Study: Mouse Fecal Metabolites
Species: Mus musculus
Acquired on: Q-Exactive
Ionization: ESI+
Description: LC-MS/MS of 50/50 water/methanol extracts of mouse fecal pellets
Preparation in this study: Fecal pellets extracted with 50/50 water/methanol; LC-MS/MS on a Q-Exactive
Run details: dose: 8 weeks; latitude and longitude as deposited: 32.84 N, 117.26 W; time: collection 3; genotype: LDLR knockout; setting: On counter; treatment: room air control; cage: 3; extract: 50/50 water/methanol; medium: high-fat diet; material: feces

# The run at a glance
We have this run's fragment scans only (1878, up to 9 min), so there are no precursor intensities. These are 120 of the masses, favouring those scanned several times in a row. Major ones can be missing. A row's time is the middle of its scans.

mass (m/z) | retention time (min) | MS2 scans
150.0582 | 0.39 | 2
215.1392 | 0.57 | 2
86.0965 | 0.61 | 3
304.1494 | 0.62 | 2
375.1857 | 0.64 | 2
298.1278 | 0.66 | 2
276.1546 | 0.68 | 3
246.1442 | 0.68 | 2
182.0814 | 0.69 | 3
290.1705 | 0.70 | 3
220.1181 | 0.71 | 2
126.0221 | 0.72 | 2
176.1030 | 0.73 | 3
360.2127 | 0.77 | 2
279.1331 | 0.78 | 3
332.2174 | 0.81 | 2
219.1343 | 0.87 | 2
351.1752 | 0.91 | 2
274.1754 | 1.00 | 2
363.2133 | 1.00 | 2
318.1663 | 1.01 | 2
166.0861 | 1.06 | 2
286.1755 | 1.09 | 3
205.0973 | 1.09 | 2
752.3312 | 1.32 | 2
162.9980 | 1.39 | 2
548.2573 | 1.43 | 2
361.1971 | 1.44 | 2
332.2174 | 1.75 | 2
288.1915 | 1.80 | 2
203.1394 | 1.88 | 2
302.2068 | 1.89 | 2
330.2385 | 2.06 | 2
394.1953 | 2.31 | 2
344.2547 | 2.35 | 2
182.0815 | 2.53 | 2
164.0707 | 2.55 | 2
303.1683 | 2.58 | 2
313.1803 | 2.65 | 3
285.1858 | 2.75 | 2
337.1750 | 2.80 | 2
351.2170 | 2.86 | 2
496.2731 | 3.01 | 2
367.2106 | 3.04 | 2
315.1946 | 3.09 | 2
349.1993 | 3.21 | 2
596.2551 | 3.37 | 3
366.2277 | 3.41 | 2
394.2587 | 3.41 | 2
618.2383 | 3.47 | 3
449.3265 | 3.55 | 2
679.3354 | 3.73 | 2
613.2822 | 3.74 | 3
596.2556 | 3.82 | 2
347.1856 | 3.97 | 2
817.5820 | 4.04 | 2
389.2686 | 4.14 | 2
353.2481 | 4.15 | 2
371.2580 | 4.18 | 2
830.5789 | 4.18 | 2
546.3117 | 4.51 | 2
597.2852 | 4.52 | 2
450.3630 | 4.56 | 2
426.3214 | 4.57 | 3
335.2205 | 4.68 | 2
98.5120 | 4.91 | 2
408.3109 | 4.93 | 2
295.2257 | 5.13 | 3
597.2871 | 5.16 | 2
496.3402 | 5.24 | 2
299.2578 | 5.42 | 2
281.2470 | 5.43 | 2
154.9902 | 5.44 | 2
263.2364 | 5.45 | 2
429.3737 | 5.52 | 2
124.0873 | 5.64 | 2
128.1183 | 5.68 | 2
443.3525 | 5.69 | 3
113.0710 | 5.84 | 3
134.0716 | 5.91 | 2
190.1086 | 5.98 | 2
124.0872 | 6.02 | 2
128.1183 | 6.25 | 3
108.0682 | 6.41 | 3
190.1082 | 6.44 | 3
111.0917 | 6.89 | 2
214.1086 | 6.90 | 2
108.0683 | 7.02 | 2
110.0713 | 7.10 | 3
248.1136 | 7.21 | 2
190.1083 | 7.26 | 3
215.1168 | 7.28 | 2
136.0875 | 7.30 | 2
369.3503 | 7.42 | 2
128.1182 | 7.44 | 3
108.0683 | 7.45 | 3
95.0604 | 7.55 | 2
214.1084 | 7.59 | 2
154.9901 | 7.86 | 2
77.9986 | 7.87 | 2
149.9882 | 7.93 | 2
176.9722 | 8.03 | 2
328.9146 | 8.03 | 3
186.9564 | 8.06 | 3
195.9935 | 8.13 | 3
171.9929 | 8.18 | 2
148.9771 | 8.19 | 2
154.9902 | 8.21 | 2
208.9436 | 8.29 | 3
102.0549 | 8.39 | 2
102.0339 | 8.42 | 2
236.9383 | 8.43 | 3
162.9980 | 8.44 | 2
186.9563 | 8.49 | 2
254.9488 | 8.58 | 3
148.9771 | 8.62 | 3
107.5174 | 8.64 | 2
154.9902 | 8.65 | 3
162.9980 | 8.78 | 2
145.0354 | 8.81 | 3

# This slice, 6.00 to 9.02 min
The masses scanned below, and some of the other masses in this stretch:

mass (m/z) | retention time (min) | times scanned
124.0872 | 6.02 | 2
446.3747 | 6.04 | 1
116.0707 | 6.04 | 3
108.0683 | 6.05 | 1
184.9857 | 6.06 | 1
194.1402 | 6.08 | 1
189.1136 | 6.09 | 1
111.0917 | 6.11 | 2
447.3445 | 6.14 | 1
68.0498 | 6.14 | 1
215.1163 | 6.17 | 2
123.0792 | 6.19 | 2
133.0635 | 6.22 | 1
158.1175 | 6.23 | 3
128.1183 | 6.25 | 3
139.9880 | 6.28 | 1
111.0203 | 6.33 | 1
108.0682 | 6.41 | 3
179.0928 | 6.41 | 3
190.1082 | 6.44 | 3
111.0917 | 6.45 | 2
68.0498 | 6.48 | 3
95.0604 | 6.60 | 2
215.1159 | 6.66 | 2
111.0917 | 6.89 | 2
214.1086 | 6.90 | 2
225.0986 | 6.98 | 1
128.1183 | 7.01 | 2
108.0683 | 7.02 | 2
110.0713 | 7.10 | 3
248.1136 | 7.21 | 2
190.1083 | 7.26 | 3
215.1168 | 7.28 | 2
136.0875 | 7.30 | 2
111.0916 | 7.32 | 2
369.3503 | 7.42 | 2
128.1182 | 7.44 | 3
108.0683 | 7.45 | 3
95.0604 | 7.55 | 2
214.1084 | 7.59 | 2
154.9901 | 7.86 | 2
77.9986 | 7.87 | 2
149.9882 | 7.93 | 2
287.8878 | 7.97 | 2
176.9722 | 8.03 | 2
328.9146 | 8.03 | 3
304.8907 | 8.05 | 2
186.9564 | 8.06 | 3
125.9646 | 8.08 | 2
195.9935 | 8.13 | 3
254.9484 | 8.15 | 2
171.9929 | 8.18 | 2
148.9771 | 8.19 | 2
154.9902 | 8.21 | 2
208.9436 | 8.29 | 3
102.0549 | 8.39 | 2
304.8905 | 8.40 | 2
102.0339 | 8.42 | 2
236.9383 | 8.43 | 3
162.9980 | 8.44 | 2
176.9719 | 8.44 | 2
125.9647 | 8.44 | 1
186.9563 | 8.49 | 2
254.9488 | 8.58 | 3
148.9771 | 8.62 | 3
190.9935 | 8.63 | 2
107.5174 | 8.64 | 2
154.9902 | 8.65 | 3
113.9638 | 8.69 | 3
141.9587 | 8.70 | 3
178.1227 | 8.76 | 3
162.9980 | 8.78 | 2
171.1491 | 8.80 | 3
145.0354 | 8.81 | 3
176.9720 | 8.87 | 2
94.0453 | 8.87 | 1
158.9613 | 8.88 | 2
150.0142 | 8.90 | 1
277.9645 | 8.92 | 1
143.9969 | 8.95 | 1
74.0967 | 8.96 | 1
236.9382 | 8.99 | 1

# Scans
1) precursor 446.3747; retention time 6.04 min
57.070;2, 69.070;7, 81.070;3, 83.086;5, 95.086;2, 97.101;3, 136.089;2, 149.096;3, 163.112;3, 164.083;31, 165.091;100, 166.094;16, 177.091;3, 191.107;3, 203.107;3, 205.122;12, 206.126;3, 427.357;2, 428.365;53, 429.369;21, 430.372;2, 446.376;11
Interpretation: Mass differences fit H2O to 428.365. Tentative formulas, best first: C27H48N3O2+ 0.90. If right, neutral C27H47N3O2, [M+H]+. If C27H48N3O2+: assigned product ions: 428.365 C27H46N3O+, 205.122 C13H17O2+, 165.091 C10H13O2+, 83.086 C6H11+, 69.070 C5H9+. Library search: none.

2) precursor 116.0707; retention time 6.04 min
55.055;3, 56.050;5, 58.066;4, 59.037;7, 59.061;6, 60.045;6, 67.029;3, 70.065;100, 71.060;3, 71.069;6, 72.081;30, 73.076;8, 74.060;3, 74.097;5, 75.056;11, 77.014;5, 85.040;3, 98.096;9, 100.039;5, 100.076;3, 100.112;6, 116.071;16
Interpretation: Likely Proline, O=C(O)C1CCCN1 (C5H9NO2, [M+H]+). (p = 0.71). Likely class: Carboxylic acids and derivatives.
Annotated peaks:
- 116.071 = precursor
- 100.039 = C4H6NO2+ loss of CH4
- 72.081 = C4H10N+ loss of CO2
- 70.065 = C4H8N+ pyrrolinium (proline/pyrrolidine immonium)
- 60.045 = C2H6NO+ loss of C3H4O
- 58.066 = C3H8N+ loss of C2H2O2
- 56.050 = C3H6N+ loss of C2H4O2
Chance of each structure for C5H9NO2 [M+H]+:
- Proline, O=C(O)C1CCCN1: 0.71
- 2-(prop-1-enylamino)acetic acid, CC=CNCC(=O)O: 0.05
- not listed: 0.24

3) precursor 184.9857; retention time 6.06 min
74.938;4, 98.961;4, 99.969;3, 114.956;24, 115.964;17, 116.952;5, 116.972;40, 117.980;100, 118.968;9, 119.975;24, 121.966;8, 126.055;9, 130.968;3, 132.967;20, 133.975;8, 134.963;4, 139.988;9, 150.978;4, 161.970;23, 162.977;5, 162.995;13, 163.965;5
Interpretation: Reads as inorganic or metal-containing ion. (p = 0.80)

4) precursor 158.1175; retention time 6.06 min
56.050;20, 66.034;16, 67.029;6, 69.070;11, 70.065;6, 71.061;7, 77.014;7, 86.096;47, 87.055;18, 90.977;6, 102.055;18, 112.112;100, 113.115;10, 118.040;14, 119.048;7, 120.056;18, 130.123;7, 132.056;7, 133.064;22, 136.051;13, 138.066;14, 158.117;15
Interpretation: C8H16NO2+; most likely C8H15NO2 as [M+H]+. No structure assigned. (p = 0.85).
Annotated peaks:
- 158.117 = precursor
- 130.123 = C7H16NO+ loss of CO
- 112.112 = C7H14N+ loss of CH2O2
- 102.055 = C4H8NO2+ loss of C4H8
- 86.096 = C5H12N+ loss of C3H4O2
- 70.065 = C4H8N+ loss of C4H8O2
- 69.070 = C5H9+ loss of C3H7NO2
- 66.034 = C4H4N+
- 56.050 = C3H6N+
Chance of each structure for C8H15NO2 [M+H]+:
- 2-methyl-4-(2-methylpropyl)-1,3-oxazolidin-5-one, CC(C)CC1NC(C)OC1=O: 0.19
- not listed: 0.81

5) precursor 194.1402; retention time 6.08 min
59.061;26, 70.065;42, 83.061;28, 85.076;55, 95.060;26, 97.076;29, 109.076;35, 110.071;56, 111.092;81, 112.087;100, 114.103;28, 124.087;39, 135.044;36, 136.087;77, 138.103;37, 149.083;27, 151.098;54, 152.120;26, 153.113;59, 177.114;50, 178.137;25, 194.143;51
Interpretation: Mass differences fit NH3 to 177.114, C2H7N to 149.083. Tentative formulas, best first: C9H16N5+ 0.90. If right, neutral C9H15N5, [M+H]+. If C9H16N5+: fragment formulas: 153.113 C7H13N4+, 151.098 C7H11N4+, 149.083 C7H9N4+, 138.103 C7H12N3+, 136.087 C7H10N3+, 124.087 C6H10N3+, 114.103 C5H12N3+, 112.087 C5H10N3+, 111.092 C6H11N2+, 110.071 C5H8N3+, 109.076 C6H9N2+, 97.076 C5H9N2+, 95.060 C5H7N2+, 85.076 C4H9N2+, 83.061 C4H7N2+, 70.065 C4H8N+, 59.061 C2H7N2+. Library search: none.

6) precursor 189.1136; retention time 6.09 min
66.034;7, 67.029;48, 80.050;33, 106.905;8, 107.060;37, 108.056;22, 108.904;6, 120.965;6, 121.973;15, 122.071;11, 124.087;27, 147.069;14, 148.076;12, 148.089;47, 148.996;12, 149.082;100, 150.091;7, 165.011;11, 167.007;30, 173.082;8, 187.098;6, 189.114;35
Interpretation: Tentative composition C10H13N4+. (p = 0.69).
Annotated peaks:
- 189.114 = precursor
- 173.082 = C9H9N4+ loss of CH4
- 149.082 = C7H9N4+ loss of C3H4
- 124.087 = C6H10N3+ loss of C4H3N
- 122.071 = C6H8N3+ loss of C4H5N
- 108.056 = C5H6N3+ loss of C5H7N
- 107.060 = C6H7N2+ loss of C4H6N2
- 80.050 = C5H6N+
- 67.029 = C3H3N2+
- 66.034 = C4H4N+

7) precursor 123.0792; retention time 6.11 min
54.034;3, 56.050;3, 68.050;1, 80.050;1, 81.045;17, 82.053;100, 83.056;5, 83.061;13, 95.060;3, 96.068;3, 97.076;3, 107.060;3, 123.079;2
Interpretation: By mass alone: 83.061 C4H7N2+, 81.045 C4H5N2+. No formula scored well. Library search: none.

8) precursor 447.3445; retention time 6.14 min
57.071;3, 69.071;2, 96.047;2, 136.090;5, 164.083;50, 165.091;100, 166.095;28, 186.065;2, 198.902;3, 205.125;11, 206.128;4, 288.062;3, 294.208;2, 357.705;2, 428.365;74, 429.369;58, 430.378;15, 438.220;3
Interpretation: C28H47O4+; most likely C28H46O4 as [M+H]+. No structure assigned. Some main peaks are unassigned, so the spectrum may be mixed.

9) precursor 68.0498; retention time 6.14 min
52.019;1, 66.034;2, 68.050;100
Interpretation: C4H6N+; most likely C4H5N as [M+H]+. No structure assigned.

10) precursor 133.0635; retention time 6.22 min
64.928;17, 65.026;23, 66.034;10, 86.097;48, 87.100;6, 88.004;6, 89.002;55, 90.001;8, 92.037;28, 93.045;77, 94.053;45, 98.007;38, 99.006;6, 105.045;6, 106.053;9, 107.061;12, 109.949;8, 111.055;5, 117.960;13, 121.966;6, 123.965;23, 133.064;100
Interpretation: Mass differences fit HCN to 106.053. By mass alone: 93.045 C5H5N2+, 86.097 C5H12N+, 66.034 C4H4N+. Possible markers: 86.097 (leucine or isoleucine immonium). No formula scored well. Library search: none.

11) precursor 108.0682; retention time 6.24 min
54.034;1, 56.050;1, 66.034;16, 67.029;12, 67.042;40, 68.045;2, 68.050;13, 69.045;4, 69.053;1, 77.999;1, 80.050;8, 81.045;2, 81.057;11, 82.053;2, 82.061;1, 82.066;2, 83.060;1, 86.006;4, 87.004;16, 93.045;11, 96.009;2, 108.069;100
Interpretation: Mass differences fit HCN to 81.057. By mass alone: 93.045 C5H5N2+, 81.045 C4H5N2+, 80.050 C5H6N+, 69.045 C3H5N2+, 68.050 C4H6N+, 67.029 C3H3N2+, 66.034 C4H4N+. No formula scored well. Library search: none.

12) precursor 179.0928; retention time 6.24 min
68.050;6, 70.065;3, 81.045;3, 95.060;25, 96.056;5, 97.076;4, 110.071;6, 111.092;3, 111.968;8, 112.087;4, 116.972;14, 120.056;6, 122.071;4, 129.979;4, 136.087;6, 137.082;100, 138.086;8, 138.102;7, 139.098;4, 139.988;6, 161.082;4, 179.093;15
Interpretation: C8H11N4O+; most likely C8H10N4O as [M+H]+. No structure assigned. (p = 0.85).
Annotated peaks:
- 179.093 = precursor
- 137.082 = C6H9N4+ loss of C2H2O
- 136.087 = C7H10N3+ loss of HNCO
- 120.056 = C6H6N3+ loss of C2H5NO
- 112.087 = C5H10N3+ loss of C3HNO
- 110.071 = C5H8N3+ loss of C3H3NO
- 97.076 = C5H9N2+ loss of C3H2N2O
- 96.056 = C4H6N3+ loss of C4H5NO
- 95.060 = C5H7N2+ loss of C3H4N2O
- 68.050 = C4H6N+

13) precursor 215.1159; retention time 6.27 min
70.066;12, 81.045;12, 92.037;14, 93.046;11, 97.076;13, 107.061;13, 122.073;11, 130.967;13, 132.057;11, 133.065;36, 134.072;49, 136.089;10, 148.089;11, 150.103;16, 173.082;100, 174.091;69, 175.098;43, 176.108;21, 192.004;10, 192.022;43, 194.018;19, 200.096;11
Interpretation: By mass alone: 97.076 C5H9N2+, 81.045 C4H5N2+, 70.066 C4H8N+. No formula scored well. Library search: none.

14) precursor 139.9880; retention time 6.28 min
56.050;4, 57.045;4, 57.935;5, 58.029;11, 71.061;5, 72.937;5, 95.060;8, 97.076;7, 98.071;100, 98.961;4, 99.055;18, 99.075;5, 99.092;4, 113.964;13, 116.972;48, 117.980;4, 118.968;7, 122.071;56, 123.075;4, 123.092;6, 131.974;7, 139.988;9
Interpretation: No formula scored well. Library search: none.

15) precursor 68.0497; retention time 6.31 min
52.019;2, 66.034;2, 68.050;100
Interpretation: C4H6N+; most likely C4H5N as [M+H]+. No structure assigned.

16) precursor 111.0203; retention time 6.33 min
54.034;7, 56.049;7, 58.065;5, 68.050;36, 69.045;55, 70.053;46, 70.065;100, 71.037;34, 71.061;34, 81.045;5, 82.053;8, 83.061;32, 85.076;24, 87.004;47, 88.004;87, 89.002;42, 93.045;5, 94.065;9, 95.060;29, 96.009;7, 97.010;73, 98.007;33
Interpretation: By mass alone: 96.009 C4H2NO2+. No formula scored well. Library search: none.

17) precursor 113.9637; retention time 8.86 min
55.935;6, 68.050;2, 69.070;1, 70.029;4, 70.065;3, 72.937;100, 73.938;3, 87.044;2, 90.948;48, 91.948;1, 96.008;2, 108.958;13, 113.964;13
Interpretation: Reads as iron adduct ion (FeC2H4NO+). (p = 0.97)

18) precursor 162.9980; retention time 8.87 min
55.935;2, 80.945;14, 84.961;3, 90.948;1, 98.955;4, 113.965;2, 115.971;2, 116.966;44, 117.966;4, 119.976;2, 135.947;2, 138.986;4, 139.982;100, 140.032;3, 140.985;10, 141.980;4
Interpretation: Reads as inorganic or metal-containing ion. (p = 0.80)

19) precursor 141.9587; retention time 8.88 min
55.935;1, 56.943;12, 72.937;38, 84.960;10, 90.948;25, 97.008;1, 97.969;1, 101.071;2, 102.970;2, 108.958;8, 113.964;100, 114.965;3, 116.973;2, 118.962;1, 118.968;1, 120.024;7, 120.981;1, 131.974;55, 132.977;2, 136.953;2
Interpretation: Reads as inorganic or metal-containing ion. (p = 0.80)

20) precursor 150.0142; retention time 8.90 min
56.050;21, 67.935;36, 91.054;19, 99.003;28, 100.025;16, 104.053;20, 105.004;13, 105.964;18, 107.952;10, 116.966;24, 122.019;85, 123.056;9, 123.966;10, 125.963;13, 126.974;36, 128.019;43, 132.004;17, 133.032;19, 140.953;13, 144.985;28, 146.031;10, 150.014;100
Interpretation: Reads as inorganic or metal-containing ion. A better scan would help confirm this. (p = 0.78)

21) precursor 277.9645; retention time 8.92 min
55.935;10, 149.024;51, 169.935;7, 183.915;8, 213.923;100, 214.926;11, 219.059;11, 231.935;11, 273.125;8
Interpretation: Reads as inorganic or metal-containing ion. (p = 0.80)

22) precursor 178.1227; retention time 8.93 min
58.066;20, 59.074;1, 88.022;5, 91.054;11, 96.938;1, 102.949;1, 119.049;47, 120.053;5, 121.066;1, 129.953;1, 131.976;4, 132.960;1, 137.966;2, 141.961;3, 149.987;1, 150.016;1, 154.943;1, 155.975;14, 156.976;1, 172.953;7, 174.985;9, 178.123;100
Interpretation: Ion formula C11H16NO+; adduct and structure open. A better scan would help confirm this. (p = 0.97).
Annotated peaks:
- 178.123 = precursor
- 119.049 = C8H7O+ loss of C3H9N
- 91.054 = C7H7+ loss of C4H9NO
- 58.066 = C3H8N+
Chance of each structure for C11H16NO [M]+:
- (2-formylphenyl)methyl-trimethylazanium, C[N+](C)(C)Cc1ccccc1C=O: 0.09
- (3-formylphenyl)methyl-trimethylazanium, C[N+](C)(C)Cc1cccc(C=O)c1: 0.08
- trimethyl(phenacyl)azanium, C[N+](C)(C)CC(=O)c1ccccc1: 0.06
- not listed: 0.77

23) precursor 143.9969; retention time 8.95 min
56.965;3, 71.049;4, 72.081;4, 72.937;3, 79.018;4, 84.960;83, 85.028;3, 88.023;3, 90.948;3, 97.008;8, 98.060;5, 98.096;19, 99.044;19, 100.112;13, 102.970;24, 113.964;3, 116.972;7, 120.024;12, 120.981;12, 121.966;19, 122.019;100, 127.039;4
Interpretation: Reads as inorganic or metal-containing ion. A better scan would help confirm this. (p = 0.78)

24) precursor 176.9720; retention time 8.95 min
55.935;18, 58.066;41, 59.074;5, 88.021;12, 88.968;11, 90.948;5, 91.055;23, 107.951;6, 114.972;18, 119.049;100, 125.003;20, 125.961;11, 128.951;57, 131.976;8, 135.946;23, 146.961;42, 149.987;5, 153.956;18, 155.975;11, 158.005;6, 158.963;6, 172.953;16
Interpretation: Reads as inorganic or metal-containing ion. (p = 0.80)

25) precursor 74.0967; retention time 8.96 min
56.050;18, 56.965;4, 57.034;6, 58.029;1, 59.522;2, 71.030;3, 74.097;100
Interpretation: Tentative composition C4H12N+. A better scan would help confirm this.

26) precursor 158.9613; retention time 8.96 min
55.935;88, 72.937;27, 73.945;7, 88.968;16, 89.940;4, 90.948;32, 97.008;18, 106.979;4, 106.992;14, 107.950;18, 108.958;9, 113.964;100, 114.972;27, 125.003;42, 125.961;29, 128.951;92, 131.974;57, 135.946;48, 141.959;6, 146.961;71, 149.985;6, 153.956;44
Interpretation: Reads as salt cluster ion. (p = 0.80)

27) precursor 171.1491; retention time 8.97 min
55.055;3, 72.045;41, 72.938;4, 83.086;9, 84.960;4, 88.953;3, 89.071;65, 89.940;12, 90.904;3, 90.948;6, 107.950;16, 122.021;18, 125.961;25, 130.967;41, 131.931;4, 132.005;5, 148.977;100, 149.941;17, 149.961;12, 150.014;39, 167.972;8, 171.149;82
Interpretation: Tentative composition C9H19N2O+. Some main peaks are unassigned, so the spectrum may be mixed.

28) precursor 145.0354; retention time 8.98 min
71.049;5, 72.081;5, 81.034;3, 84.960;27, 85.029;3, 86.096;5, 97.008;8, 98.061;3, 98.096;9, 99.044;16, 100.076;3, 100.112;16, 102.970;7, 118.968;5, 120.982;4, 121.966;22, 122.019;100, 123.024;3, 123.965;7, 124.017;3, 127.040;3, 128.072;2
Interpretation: No formula scored well. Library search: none.

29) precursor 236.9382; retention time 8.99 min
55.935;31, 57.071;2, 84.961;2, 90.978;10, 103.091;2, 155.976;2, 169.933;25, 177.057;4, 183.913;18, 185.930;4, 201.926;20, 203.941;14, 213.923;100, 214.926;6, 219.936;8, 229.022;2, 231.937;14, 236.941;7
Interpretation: Reads as inorganic or metal-containing ion. (p = 0.80)

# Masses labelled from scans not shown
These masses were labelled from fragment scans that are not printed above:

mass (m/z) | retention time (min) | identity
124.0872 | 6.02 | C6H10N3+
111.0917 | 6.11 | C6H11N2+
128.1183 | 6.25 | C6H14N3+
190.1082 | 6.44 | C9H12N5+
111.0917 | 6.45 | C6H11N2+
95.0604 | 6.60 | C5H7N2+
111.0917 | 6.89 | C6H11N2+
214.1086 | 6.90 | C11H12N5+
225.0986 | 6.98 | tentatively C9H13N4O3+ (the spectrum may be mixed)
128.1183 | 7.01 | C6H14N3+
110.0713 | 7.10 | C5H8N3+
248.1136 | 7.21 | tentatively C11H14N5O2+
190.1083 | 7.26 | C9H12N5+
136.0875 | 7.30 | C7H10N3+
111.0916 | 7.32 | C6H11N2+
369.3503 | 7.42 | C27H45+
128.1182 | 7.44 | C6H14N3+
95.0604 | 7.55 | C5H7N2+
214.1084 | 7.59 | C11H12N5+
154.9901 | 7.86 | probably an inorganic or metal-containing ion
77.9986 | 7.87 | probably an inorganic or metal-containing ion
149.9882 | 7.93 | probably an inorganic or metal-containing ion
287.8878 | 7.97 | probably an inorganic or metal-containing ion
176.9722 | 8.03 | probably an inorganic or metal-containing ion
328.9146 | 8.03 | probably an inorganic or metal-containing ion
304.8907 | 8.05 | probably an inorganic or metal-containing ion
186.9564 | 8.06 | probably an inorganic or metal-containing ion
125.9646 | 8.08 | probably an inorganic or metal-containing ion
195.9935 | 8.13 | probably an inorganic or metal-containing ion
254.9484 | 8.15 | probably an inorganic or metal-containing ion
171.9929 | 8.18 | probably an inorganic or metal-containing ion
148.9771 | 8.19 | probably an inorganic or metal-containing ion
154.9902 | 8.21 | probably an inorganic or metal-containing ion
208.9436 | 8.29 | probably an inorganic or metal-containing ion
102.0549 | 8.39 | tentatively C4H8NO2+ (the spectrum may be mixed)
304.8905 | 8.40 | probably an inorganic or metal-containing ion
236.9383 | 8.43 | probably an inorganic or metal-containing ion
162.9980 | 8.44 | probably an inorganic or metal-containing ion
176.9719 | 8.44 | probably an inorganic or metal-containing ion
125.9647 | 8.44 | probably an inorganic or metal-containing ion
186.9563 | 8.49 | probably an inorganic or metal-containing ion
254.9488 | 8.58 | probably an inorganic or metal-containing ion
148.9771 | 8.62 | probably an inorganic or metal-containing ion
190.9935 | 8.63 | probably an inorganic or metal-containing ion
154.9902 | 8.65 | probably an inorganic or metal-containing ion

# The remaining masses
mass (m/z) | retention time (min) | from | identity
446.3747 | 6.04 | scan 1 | not assigned
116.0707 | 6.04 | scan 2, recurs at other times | likely Proline, C5H9NO2 [M+H]+ (perhaps background, or a peak's tail)
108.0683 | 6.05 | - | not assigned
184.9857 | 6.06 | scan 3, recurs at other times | probably an inorganic or metal-containing ion (perhaps background, or a peak's tail)
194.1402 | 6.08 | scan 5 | not assigned
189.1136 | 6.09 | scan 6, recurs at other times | tentatively C10H13N4+ (perhaps background, or a peak's tail)
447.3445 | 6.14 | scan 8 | probably C28H46O4 [M+H]+ (the spectrum may be mixed)
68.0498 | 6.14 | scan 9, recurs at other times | probably C4H5N [M+H]+ (perhaps background, or a peak's tail)
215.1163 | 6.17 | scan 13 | not assigned
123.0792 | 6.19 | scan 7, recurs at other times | not assigned (perhaps background, or a peak's tail)
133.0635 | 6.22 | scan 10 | not assigned
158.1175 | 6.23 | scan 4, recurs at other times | probably C8H15NO2 [M+H]+ (perhaps background, or a peak's tail)
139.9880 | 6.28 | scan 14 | not assigned
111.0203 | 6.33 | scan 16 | not assigned
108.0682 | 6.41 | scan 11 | not assigned
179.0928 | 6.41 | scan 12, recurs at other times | probably C8H10N4O [M+H]+ (perhaps background, or a peak's tail)
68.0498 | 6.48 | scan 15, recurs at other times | probably C4H5N [M+H]+ (perhaps background, or a peak's tail)
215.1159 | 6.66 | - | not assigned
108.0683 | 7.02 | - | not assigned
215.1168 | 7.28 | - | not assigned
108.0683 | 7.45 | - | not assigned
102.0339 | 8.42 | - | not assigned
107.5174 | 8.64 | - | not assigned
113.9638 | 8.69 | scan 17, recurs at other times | probably an iron adduct ion (perhaps background, or a peak's tail)
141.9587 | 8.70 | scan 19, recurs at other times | probably an inorganic or metal-containing ion (perhaps background, or a peak's tail)
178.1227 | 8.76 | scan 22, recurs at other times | probably C11H16NO+ (perhaps background, or a peak's tail)
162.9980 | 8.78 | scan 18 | probably an inorganic or metal-containing ion
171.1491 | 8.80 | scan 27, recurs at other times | tentatively C9H19N2O+ (the spectrum may be mixed) (perhaps background, or a peak's tail)
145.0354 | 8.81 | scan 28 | not assigned
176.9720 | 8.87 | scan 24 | probably an inorganic or metal-containing ion
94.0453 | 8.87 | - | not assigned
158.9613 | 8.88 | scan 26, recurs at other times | probably a salt cluster ion (perhaps background, or a peak's tail)
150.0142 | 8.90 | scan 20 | probably an inorganic or metal-containing ion
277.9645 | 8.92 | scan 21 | probably an inorganic or metal-containing ion
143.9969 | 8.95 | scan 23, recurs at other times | probably an inorganic or metal-containing ion (perhaps background, or a peak's tail)
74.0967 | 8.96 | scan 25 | tentatively C4H12N+
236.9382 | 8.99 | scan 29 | probably an inorganic or metal-containing ion